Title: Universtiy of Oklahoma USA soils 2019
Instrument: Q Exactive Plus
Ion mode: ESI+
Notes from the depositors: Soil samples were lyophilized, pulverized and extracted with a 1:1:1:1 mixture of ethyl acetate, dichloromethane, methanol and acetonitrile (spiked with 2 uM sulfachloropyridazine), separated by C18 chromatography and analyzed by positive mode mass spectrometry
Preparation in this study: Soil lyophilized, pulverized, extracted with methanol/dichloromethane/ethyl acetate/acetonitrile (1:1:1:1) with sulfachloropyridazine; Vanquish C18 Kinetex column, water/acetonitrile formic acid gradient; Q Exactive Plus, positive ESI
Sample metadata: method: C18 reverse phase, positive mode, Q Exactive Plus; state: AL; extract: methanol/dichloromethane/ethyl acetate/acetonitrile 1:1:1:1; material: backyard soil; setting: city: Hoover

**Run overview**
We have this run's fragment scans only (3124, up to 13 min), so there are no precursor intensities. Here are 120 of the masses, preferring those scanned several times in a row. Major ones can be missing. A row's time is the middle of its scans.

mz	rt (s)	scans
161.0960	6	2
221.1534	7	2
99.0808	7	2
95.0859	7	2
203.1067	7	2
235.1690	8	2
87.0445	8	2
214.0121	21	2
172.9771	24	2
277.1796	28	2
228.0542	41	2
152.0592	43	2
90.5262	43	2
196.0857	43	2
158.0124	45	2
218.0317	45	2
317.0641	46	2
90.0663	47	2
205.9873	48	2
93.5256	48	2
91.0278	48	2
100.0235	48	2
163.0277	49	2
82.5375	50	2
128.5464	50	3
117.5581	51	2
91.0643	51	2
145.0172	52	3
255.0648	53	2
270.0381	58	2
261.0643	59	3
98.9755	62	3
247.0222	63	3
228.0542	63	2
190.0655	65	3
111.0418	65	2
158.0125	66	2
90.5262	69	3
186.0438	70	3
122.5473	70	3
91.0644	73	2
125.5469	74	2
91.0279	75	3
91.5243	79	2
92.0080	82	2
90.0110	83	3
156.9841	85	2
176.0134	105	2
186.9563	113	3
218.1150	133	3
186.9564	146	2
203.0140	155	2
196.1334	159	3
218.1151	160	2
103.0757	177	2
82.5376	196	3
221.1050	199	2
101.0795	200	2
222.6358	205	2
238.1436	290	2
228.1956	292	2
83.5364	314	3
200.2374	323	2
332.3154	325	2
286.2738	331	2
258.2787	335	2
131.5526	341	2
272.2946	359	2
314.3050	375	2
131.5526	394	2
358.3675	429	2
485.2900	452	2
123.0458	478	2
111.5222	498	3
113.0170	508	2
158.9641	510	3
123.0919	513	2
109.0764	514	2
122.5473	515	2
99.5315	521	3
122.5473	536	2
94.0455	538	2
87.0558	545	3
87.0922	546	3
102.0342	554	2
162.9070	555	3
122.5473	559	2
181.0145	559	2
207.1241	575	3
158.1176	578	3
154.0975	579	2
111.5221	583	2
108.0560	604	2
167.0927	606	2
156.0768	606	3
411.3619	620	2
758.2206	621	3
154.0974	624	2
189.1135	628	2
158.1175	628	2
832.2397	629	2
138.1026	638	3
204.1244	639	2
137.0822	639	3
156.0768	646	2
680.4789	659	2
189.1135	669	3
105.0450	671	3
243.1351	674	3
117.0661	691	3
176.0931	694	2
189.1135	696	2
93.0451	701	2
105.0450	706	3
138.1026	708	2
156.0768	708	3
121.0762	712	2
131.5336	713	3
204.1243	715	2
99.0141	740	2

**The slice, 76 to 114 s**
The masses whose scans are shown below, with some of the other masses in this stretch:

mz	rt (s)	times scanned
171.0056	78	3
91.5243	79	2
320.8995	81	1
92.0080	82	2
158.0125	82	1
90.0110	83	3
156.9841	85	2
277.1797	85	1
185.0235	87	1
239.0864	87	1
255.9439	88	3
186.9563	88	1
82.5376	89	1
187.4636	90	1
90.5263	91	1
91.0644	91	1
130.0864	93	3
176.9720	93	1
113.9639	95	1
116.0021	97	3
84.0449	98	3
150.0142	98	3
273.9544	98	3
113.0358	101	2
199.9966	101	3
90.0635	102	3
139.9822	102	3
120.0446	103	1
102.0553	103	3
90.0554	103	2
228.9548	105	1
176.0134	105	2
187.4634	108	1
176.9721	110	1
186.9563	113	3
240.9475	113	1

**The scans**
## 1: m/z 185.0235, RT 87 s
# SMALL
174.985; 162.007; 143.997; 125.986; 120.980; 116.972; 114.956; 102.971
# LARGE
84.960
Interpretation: Reads as calcium adduct ion (CaC5H9N2O3+).

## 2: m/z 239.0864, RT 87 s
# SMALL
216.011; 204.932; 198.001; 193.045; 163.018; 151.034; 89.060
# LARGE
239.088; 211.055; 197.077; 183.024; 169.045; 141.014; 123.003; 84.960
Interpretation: Losses from the precursor: C2H4 to 211.055, C2H2O to 197.077, C2H6O to 193.045, C4H8 to 183.024. Ranked ion formulas (unconfirmed): C9H20O3PS+, score 0.09. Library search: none.

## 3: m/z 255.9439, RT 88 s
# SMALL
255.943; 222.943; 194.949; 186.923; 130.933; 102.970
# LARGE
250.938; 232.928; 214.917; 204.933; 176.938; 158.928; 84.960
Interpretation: Reads as inorganic or metal-containing ion.

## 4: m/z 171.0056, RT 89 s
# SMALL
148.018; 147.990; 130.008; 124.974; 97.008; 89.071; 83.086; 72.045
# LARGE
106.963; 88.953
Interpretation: Formula: undetermined. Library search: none.

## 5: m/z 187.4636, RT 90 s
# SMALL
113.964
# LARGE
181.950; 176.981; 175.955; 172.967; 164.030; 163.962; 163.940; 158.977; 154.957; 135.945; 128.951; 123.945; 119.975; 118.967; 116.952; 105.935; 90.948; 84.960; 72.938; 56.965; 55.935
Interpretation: Reads as inorganic or metal-containing ion.

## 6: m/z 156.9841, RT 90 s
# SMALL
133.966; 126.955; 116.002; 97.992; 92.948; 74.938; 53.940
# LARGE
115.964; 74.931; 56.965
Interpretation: Reads as inorganic or metal-containing ion.

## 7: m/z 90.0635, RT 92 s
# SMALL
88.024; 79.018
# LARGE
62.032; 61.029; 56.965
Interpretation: Losses from the precursor: C2H4 to 62.032. Formula: undetermined. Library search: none.

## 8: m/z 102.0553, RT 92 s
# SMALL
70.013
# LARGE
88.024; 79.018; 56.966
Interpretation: Best ion formula, uncertain: C4H8NO2+. This spectrum alone may not be enough to confirm it. Much of the strong signal is not assigned to this ion.

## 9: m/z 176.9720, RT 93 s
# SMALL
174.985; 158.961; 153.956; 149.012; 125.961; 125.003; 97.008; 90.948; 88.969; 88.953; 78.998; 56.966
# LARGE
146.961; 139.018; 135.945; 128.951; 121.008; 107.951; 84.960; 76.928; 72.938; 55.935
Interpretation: Reads as inorganic or metal-containing ion.

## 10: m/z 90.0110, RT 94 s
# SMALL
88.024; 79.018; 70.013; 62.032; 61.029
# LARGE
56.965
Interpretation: Formula: undetermined. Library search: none.

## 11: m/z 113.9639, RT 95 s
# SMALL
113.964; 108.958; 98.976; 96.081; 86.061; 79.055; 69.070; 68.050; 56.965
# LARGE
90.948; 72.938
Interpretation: Reads as iron adduct ion (FeC2H4NO+).

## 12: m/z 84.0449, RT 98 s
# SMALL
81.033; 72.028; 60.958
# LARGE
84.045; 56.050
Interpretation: Losses from the precursor: CO to 56.050. Best ion formula, uncertain: C4H6NO+. This spectrum alone may not be enough to confirm it.

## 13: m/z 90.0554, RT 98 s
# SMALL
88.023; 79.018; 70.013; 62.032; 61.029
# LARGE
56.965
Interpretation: Best ion formula, uncertain: C3H8NO2+. This scan alone may not settle the call. Much of the strong signal is not assigned to this ion.

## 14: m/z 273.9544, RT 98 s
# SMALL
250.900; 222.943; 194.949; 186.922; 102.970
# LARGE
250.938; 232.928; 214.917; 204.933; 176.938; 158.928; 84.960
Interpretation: Reads as inorganic or metal-containing ion.

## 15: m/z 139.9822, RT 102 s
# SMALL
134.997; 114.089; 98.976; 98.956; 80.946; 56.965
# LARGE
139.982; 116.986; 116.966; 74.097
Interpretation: Reads as inorganic or metal-containing ion.

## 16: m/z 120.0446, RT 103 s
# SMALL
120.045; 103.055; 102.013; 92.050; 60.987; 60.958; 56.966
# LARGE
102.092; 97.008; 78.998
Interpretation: Best ion formula, uncertain: C7H6NO+. This spectrum alone may not be enough to confirm it.

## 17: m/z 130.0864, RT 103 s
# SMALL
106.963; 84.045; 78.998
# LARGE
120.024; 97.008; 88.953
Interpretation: Best ion formula, uncertain: C6H12NO2+. Much of the strong signal is not assigned to this ion.

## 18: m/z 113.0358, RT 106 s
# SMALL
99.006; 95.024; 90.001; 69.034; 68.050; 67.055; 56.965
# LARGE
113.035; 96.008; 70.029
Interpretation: Losses from the precursor: NH3 to 96.008, HNCO to 70.029. Tentatively Uracil, O=c1cc[nH]c(=O)[nH]1 (C4H4N2O2, [M+H]+).
Chance of each structure for C4H4N2O2 [M+H]+: Uracil, O=c1cc[nH]c(=O)[nH]1 52%; not listed 48%

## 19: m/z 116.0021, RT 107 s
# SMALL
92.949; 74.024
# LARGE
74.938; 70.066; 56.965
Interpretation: Formula: undetermined. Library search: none.

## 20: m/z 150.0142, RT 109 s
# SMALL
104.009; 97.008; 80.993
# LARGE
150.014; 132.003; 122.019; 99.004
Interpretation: Losses from the precursor: H2O to 132.003, CO to 122.019. Formula: undetermined. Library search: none.

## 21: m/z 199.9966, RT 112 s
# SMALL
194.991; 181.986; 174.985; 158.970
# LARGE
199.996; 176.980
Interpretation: Reads as inorganic or metal-containing ion.

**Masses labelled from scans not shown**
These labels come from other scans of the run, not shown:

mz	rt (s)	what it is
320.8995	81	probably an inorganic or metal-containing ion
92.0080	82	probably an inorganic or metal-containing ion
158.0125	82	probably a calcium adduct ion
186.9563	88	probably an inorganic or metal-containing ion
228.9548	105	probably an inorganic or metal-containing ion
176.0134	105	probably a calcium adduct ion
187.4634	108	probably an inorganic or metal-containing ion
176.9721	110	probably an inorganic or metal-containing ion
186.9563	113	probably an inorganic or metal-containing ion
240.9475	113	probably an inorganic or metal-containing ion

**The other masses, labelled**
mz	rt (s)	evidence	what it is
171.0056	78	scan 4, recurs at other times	unlabelled (perhaps background, or a peak's tail)
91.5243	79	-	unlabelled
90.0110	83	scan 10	unlabelled
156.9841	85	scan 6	probably an inorganic or metal-containing ion
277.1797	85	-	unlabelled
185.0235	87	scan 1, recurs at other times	probably a calcium adduct ion (perhaps background, or a peak's tail)
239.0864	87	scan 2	unlabelled
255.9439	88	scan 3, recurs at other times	probably an inorganic or metal-containing ion (perhaps background, or a peak's tail)
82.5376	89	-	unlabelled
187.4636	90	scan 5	probably an inorganic or metal-containing ion
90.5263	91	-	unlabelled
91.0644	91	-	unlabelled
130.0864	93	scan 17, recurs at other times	tentatively C6H12NO2+ (the spectrum may be mixed) (perhaps background, or a peak's tail)
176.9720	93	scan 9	probably an inorganic or metal-containing ion
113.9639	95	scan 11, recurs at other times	probably an iron adduct ion (perhaps background, or a peak's tail)
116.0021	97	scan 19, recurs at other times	unlabelled (perhaps background, or a peak's tail)
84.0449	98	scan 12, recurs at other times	tentatively C4H6NO+ (perhaps background, or a peak's tail)
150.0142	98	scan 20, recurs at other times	unlabelled (perhaps background, or a peak's tail)
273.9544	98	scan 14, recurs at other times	probably an inorganic or metal-containing ion (perhaps background, or a peak's tail)
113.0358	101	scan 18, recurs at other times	tentatively Uracil, C4H4N2O2 [M+H]+ (perhaps background, or a peak's tail)
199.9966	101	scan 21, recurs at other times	probably an inorganic or metal-containing ion (perhaps background, or a peak's tail)
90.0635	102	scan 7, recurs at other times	unlabelled (perhaps background, or a peak's tail)
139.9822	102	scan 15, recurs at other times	probably an inorganic or metal-containing ion (perhaps background, or a peak's tail)
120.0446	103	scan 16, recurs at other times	tentatively C7H6NO+ (perhaps background, or a peak's tail)
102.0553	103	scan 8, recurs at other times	tentatively C4H8NO2+ (the spectrum may be mixed) (perhaps background, or a peak's tail)
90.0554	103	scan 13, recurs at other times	tentatively C3H8NO2+ (the spectrum may be mixed) (perhaps background, or a peak's tail)